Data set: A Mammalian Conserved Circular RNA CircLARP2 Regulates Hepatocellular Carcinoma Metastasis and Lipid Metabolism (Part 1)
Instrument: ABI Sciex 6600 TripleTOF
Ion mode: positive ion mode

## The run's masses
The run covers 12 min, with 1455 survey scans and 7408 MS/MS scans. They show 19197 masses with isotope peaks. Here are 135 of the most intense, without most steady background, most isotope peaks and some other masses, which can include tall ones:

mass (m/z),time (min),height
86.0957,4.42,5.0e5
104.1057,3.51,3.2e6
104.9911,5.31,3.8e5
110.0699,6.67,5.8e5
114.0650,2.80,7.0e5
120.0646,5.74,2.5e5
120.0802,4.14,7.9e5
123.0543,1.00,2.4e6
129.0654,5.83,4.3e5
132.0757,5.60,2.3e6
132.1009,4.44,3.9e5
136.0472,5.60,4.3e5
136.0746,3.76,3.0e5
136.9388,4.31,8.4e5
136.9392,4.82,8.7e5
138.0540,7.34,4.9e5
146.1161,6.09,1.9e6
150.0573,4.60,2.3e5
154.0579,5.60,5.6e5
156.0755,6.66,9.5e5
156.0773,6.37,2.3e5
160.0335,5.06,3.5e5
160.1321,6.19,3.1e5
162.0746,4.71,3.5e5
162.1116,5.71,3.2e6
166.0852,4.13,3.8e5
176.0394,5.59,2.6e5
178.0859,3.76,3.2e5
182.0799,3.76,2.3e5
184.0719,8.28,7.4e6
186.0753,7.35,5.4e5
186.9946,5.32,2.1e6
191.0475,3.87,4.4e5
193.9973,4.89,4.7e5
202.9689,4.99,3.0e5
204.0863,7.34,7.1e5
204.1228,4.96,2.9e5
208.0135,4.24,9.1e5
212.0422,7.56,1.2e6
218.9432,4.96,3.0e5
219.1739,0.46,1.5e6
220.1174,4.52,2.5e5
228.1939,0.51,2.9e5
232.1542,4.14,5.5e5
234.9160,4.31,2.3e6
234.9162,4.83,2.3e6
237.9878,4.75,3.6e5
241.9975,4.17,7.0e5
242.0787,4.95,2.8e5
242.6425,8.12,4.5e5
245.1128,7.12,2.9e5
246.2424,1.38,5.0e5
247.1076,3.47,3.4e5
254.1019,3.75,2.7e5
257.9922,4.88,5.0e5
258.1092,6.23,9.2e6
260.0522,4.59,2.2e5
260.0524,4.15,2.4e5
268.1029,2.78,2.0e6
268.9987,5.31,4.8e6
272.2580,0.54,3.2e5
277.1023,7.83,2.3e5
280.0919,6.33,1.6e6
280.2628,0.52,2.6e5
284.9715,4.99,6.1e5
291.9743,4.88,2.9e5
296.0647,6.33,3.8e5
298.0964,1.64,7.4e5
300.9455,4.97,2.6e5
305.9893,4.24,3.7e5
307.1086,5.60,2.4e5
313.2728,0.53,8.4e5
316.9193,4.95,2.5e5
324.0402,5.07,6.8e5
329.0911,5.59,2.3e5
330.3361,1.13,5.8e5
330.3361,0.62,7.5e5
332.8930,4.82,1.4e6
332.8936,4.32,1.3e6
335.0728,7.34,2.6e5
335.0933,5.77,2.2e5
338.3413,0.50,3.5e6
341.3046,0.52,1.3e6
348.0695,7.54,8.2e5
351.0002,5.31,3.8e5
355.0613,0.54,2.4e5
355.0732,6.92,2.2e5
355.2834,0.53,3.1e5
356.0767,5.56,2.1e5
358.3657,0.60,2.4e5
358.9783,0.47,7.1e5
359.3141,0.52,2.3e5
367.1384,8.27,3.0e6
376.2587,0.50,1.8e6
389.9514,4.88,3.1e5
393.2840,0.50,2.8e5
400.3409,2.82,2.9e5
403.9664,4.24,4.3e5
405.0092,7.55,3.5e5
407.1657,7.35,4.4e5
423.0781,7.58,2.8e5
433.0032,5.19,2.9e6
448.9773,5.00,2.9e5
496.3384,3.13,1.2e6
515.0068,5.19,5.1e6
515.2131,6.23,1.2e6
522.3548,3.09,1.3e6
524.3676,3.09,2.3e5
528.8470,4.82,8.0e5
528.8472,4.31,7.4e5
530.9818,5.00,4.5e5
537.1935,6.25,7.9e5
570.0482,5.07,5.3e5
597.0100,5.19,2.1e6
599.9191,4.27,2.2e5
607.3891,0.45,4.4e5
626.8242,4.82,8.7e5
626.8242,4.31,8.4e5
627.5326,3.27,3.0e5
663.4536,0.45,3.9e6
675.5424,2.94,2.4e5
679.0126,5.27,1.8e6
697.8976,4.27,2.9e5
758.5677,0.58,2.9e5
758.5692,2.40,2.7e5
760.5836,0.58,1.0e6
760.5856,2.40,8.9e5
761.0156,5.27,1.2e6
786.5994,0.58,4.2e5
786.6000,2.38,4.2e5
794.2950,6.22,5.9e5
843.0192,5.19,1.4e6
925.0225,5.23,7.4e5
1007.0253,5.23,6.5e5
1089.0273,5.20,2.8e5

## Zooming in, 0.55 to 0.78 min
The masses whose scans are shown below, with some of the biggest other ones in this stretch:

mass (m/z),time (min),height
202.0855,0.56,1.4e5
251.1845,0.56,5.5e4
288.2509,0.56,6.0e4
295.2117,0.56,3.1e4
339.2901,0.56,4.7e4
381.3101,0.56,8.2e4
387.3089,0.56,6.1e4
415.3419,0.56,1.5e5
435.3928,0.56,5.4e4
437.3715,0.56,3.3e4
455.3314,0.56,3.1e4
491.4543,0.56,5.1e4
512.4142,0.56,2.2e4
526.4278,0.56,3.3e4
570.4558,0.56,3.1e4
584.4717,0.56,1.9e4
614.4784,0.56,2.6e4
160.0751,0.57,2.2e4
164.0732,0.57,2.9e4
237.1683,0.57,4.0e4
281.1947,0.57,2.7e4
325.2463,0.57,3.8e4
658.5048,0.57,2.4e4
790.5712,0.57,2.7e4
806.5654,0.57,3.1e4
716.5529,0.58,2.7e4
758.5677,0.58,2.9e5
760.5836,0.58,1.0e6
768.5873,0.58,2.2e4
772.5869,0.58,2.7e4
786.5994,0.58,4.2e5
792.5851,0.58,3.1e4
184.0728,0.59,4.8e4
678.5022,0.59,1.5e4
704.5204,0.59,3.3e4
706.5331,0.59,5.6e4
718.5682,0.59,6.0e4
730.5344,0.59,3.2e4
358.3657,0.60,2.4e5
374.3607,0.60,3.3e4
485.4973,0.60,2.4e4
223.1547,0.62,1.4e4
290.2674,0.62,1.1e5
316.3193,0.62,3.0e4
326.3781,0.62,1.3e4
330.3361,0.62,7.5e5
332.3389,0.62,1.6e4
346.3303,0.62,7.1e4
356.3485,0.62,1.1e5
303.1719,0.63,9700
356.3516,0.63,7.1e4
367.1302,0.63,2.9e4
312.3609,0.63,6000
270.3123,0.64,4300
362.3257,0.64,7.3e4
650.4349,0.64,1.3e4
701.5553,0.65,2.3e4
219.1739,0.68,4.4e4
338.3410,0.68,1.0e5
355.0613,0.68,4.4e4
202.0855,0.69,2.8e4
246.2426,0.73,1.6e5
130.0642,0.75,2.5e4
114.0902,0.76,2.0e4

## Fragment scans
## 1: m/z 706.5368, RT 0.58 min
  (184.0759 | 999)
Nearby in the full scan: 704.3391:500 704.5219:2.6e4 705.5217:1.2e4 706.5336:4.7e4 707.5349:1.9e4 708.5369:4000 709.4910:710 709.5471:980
Ion C38H77NO8P+, likely [M+H]+ of C38H76NO8P; structure open. Class: Glycerophospholipids.
Assigned peaks: m/z 184.0759 C12H10NO+

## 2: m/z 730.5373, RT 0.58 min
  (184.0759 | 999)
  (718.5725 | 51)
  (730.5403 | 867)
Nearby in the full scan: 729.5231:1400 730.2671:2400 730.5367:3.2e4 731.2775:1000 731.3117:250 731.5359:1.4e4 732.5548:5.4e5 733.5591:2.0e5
Ion formula probably C40H77NO8P+. Class: Glycerophospholipids.
Assigned peaks: m/z 730.5403 C40H77NO8P+ (precursor); m/z 184.0759 C12H10NO+

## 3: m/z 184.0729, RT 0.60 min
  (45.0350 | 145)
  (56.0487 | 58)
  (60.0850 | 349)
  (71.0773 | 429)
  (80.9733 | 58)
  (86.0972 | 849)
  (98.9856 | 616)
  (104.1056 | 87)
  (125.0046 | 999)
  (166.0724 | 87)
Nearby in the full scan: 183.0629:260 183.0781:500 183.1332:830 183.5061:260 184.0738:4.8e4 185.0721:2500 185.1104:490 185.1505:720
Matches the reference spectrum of Phosphocholine. Formula C5H14NO4P, ion [M+H]+, structure C[N+](C)(C)CCOP(=O)([O-])O. (Organonitrogen compounds).
Assigned peaks: m/z 104.1056 C5H14NO+ choline; m/z 86.0972 C5H12N+; m/z 80.9733 H2O3P+; m/z 56.0487 C3H6N+

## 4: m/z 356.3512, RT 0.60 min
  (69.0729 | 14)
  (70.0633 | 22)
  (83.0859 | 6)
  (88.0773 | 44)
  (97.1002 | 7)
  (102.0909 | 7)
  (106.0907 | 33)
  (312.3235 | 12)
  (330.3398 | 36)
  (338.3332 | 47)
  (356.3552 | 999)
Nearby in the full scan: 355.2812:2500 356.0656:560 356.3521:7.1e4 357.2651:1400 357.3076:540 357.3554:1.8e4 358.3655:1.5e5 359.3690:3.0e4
Fragments with one fitting formula: 97.1002 C7H13+, 83.0859 C6H11+. No formula scored well. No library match.

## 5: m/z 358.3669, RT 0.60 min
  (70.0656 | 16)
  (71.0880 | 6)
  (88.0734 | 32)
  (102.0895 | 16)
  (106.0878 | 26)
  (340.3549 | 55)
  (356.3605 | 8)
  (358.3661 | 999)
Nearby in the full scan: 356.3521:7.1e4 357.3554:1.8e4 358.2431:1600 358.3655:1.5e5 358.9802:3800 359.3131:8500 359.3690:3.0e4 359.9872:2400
Ion formula probably C22H48NO2+. This scan alone may not settle the call.

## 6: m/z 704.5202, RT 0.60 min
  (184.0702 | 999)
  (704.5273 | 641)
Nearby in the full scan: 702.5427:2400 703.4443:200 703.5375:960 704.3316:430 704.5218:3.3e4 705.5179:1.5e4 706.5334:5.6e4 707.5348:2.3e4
Composition C38H75NO8P+; not identified further. This scan alone may not settle the call.

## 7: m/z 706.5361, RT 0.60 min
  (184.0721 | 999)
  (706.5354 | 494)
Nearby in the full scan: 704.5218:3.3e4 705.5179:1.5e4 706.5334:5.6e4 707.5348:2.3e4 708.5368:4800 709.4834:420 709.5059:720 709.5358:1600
Ion C38H77NO8P+, likely [M+H]+ of C38H76NO8P; structure open. Class: Glycerophospholipids.
Assigned peaks: m/z 706.5354 C38H77NO8P+ (precursor); m/z 184.0721 C5H15NO4P+

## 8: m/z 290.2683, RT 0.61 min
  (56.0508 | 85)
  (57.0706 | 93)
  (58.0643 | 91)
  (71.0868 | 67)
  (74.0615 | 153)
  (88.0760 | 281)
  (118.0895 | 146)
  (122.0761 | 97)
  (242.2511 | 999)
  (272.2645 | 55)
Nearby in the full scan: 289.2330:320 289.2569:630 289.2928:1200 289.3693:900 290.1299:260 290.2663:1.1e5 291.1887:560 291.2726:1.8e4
Composition C16H36NO3+; not identified further. This scan alone may not settle the call. Much of the strong signal is not assigned to this ion.

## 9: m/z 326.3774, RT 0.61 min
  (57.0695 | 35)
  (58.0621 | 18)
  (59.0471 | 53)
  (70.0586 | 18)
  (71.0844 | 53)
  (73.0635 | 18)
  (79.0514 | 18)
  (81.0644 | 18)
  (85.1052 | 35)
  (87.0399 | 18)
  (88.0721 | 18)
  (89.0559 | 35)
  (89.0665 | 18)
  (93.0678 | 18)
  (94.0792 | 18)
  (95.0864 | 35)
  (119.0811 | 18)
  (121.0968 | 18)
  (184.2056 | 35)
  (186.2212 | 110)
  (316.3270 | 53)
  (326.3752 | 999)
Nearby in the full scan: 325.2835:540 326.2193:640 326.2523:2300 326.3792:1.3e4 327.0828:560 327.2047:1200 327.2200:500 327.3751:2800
[M]+ of C22H48N; a weak lead is Didecyl-dimethylammonium, CCCCCCCCCC[N+](C)(C)CCCCCCCCCC or something close to it.

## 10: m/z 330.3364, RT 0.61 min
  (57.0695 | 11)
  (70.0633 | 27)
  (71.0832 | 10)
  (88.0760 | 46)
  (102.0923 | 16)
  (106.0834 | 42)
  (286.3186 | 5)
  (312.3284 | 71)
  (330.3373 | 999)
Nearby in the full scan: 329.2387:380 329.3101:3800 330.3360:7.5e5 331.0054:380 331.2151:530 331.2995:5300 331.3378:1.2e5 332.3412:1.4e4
Ion formula probably C20H44NO2+. The call may need more than this one scan.

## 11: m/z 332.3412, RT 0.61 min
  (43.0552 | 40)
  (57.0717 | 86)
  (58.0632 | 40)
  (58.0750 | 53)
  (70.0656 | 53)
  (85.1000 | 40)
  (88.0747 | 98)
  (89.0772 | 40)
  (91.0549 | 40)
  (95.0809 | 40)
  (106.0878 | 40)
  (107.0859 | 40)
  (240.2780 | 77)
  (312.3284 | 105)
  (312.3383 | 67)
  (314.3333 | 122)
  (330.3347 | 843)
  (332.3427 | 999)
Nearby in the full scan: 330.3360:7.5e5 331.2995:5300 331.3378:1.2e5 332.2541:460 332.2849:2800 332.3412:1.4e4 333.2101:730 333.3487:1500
Fragments with one fitting formula: 88.0747 C4H10NO+, 70.0656 C4H8N+. No formula scored well. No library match.

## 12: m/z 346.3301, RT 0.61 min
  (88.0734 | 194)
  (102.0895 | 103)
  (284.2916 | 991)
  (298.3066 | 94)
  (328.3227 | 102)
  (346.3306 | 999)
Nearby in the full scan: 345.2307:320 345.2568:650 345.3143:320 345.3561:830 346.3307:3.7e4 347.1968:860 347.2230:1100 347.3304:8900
Composition C20H44NO3+; not identified further.
Assigned peaks: m/z 346.3306 C20H44NO3+ (precursor); m/z 328.3227 C20H42NO2+; m/z 284.2916 C18H38NO+
Chance of each structure for C20H43NO3 [M+H]+: 2-[2-(2-hydroxyethoxy)ethyl-tetradecylamino]ethanol, CCCCCCCCCCCCCCN(CCO)CCOCCO (0.32); not listed (0.68)

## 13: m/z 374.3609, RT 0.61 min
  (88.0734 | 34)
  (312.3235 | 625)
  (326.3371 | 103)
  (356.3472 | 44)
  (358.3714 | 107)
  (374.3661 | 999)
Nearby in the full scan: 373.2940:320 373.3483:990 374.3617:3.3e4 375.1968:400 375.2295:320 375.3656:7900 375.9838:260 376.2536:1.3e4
Tentative formulas, best first: C22H48NO3+ 0.45. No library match.

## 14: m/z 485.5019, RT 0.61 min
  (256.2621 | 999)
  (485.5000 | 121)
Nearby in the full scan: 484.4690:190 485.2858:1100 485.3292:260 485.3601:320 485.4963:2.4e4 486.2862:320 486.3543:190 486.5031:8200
Tentative formulas, best first: C30H65N2O2+ 0.68. The first would be C30H64N2O2 as [M+H]+. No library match.

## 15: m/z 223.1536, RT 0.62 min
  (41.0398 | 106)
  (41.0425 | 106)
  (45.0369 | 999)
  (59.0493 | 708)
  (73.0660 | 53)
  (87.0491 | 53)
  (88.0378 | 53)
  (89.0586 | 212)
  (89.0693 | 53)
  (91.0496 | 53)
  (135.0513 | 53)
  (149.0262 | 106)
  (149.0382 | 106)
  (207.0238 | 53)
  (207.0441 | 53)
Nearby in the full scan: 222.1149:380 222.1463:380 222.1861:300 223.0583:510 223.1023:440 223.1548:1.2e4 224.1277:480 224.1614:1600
Ion C10H23O5+, likely [M+H]+ of C10H22O5; structure open. Much of the strong signal is not assigned to this ion.

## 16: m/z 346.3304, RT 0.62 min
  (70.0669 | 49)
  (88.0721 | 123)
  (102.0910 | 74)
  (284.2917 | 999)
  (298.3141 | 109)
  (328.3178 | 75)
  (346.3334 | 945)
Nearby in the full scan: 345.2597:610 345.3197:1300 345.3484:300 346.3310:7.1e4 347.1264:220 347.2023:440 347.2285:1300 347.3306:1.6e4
[M+H]+ of C20H43NO3; a weak lead is 2-[2-(2-hydroxyethoxy)ethyl-tetradecylamino]ethanol, CCCCCCCCCCCCCCN(CCO)CCOCCO or something close to it. Class: Organonitrogen compounds.
Assigned peaks: m/z 346.3334 C20H44NO3+ (precursor); m/z 328.3178 C20H42NO2+; m/z 284.2917 C18H38NO+; m/z 102.0910 C5H12NO+
Chance of each structure for C20H43NO3 [M+H]+: 2-[2-(2-hydroxyethoxy)ethyl-tetradecylamino]ethanol, CCCCCCCCCCCCCCN(CCO)CCOCCO (0.45); not listed (0.55)

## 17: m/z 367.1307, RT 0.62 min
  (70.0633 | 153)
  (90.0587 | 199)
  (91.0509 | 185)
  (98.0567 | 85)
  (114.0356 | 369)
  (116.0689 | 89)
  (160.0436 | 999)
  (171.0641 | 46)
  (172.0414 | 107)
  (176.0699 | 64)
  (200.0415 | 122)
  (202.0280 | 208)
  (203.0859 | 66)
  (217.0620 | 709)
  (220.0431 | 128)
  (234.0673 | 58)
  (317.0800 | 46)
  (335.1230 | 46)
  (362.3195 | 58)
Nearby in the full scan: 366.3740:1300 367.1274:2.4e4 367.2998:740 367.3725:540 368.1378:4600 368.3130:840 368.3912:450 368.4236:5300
[M+H]+ of C17H22N2O5S; a weak lead is COC(=O)C(NC(=O)Cc1ccccc1)C1NC(C(=O)O)C(C)(C)S1 or something close to it.
Assigned peaks: m/z 220.0431 C11H10NO2S+; m/z 176.0699 C10H10NO2+; m/z 172.0414 C7H10NO2S+; m/z 171.0641 C8H11O4+; m/z 160.0436 C6H10NO2S+; m/z 116.0689 C5H10NO2+; m/z 114.0356 C5H8NS+; m/z 91.0509 C2H7N2O2+
Chance of each structure for C17H22N2O5S [M+H]+: COC(=O)C(NC(=O)Cc1ccccc1)C1NC(C(=O)O)C(C)(C)S1 (0.34); not listed (0.66)

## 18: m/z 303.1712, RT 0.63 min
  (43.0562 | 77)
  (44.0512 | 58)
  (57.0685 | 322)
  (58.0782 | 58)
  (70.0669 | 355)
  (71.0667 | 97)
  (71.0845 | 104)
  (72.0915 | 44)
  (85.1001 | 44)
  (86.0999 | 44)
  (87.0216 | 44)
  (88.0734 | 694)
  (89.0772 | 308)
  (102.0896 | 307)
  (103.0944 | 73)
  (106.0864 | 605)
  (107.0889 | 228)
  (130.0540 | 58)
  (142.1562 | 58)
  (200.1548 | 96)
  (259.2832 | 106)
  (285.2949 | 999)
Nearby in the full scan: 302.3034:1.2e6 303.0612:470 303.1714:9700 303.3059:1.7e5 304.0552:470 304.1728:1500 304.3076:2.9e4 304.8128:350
Fragments with one fitting formula: 106.0864 C4H12NO2+, 71.0845 C5H11+, 57.0685 C4H9+. No formula scored well. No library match. The spectrum may be mixed.

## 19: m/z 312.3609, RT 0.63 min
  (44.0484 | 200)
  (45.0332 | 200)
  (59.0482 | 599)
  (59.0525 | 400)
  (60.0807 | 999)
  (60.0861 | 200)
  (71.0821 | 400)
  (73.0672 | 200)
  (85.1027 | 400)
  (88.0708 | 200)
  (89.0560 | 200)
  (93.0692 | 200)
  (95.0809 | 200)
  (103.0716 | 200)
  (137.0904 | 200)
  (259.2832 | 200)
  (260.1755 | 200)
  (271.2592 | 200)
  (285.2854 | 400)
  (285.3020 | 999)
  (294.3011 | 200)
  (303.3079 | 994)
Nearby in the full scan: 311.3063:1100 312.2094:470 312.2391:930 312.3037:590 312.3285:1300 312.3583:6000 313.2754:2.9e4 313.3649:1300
Fragments with one fitting formula: 60.0807 C3H10N+, 59.0482 C3H7O+, 45.0332 C2H5O+, 44.0484 C2H6N+. No formula scored well. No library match.

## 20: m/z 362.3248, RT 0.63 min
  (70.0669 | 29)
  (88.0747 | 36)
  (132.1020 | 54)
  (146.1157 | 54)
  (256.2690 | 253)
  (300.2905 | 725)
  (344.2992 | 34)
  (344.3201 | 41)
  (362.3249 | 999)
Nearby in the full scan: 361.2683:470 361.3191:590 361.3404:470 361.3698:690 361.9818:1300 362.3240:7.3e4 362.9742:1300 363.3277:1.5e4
Ion C20H44NO4+, likely [M+H]+ of C20H43NO4; structure open. Class: Organonitrogen compounds. This scan alone may not settle the call.
Assigned peaks: m/z 362.3249 C20H44NO4+ (precursor); m/z 300.2905 C18H38NO2+; m/z 132.1020 C6H14NO2+; m/z 88.0747 C4H10NO+
Chance of each structure for C20H43NO4 [M+H]+: CCCCCCCCCCCCN(CCOCCO)CCOCCO (0.32); not listed (0.68)

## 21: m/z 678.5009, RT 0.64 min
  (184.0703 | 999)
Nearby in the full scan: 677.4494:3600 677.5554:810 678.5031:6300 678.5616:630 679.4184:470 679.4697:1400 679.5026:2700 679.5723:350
Ion formula probably C36H73NO8P+. This scan alone may not settle the call.

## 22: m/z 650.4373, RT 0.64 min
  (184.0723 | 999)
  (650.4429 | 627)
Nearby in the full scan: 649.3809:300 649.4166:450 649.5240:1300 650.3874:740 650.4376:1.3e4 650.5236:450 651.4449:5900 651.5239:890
Ion C33H65NO9P+, likely [M+H]+ of C33H64NO9P; structure open. Class: Glycerophospholipids.
Assigned peaks: m/z 650.4429 C33H65NO9P+ (precursor); m/z 184.0723 C5H15NO4P+

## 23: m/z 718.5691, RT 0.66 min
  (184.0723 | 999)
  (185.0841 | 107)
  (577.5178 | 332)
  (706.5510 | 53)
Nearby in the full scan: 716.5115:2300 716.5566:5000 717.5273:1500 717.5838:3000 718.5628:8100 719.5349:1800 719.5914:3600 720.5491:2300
[M+H]+ of PC O-32:1, C40H80NO7P (rule-based lipid annotation).
Assigned peaks: m/z 577.5178 C37H69O4+; m/z 184.0723 C5H15NO4P+

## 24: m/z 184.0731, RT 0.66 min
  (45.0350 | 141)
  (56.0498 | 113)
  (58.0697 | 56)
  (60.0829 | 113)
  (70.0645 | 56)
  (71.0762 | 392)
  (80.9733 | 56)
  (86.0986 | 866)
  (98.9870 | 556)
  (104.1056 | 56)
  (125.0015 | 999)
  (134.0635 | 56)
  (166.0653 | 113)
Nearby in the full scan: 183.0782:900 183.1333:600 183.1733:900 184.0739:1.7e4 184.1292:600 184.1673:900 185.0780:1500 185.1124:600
Composition C5H15NO4P+; not identified further. This scan alone may not settle the call. Much of the strong signal is not assigned to this ion.

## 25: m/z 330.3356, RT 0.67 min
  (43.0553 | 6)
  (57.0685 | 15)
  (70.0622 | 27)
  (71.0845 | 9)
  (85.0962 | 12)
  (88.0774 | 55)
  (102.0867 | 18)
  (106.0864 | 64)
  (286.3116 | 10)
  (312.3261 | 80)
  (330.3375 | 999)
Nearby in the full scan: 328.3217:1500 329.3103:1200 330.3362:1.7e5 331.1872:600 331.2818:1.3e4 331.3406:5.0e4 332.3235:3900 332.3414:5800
Composition C20H44NO2+; not identified further.
Assigned peaks: m/z 330.3375 C20H44NO2+ (precursor); m/z 312.3261 C20H42NO+; m/z 286.3116 C18H40NO+; m/z 71.0845 C5H11+; m/z 57.0685 C4H9+; m/z 43.0553 C3H7+

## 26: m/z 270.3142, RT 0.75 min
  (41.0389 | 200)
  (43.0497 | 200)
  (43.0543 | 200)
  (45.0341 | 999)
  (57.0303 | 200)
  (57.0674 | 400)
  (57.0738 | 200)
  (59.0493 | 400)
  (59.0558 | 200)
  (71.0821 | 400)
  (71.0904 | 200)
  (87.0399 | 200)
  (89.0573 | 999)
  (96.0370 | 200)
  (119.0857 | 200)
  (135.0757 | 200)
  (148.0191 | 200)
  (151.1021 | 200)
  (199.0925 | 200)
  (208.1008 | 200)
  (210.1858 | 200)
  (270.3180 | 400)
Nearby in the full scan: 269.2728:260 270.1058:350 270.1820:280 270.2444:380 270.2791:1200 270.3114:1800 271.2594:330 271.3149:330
Ion formula probably C18H40N+. This scan alone may not settle the call. Much of the strong signal is not assigned to this ion. The spectrum may be mixed.

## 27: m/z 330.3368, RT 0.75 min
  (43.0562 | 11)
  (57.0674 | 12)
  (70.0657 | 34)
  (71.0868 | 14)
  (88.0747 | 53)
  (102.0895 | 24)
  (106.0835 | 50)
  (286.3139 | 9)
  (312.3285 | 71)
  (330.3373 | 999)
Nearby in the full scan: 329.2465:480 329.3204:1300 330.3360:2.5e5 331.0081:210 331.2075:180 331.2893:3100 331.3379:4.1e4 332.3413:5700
Ion formula probably C20H44NO2+. The call may need more than this one scan.

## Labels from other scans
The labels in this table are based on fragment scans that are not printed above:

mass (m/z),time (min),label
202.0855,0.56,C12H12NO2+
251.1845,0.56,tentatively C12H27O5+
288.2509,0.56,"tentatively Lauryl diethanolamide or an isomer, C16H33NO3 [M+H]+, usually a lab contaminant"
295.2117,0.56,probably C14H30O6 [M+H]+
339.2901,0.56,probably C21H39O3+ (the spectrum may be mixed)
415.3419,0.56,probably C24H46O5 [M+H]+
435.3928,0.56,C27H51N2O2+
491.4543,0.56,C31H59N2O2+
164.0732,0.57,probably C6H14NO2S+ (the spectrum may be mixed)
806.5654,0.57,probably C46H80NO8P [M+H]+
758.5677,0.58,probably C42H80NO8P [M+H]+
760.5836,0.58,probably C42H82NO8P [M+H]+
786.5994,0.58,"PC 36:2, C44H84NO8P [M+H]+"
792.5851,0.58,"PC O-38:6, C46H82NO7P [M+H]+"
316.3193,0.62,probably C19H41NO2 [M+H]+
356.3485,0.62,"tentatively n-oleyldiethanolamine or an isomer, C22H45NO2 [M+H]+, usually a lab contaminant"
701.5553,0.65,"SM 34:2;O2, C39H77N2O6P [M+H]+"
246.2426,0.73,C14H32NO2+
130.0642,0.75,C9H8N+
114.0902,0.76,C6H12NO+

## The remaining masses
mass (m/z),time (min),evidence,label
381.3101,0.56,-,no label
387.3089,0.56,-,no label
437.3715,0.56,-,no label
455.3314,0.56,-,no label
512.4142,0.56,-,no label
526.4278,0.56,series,"probably a PEG-type polymer or detergent, one of a series with steps of C2H4O"
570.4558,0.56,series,"probably a PEG-type polymer or detergent, one of a series with steps of C2H4O"
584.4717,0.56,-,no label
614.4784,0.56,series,"probably a PEG-type polymer or detergent, one of a series with steps of C2H4O"
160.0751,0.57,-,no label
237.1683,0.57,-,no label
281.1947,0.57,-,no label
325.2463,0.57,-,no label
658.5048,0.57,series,"probably a PEG-type polymer or detergent, one of a series with steps of C2H4O"
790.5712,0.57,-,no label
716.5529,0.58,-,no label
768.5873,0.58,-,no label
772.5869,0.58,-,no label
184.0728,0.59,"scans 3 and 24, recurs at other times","putatively Phosphocholine, C5H14NO4P [M+H]+ (perhaps background, or a peak's tail)"
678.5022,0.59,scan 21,tentatively C36H73NO8P+
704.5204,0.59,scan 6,probably C38H75NO8P+
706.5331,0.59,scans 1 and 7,probably C38H76NO8P [M+H]+
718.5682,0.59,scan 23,"PC O-32:1, C40H80NO7P [M+H]+"
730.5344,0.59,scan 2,tentatively C40H77NO8P+
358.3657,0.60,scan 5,tentatively C22H48NO2+
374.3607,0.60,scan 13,no label
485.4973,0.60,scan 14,no label
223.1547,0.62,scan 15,probably C10H22O5 [M+H]+ (the spectrum may be mixed)
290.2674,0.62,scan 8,probably C16H36NO3+ (the spectrum may be mixed)
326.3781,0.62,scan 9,"tentatively Didecyl-dimethylammonium or an isomer, C22H48N [M]+, usually a lab contaminant"
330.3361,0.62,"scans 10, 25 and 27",tentatively C20H44NO2+
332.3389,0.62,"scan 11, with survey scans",probably an isotope peak of 330.3361
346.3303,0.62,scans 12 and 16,"tentatively 2-[2-(2-hydroxyethoxy)ethyl-tetradecylamino]ethanol or an isomer, C20H43NO3 [M+H]+, usually a lab contaminant"
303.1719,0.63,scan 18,no label
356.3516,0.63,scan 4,no label
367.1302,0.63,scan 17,"tentatively COC(=O)C(NC(=O)Cc1ccccc1)C1NC(C(=O)O)C(C)(C)S1 or an isomer, C17H22N2O5S [M+H]+"
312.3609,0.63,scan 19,no label
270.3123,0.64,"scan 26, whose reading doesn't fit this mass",no label
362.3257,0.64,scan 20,probably C20H43NO4 [M+H]+
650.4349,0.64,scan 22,probably C33H64NO9P [M+H]+
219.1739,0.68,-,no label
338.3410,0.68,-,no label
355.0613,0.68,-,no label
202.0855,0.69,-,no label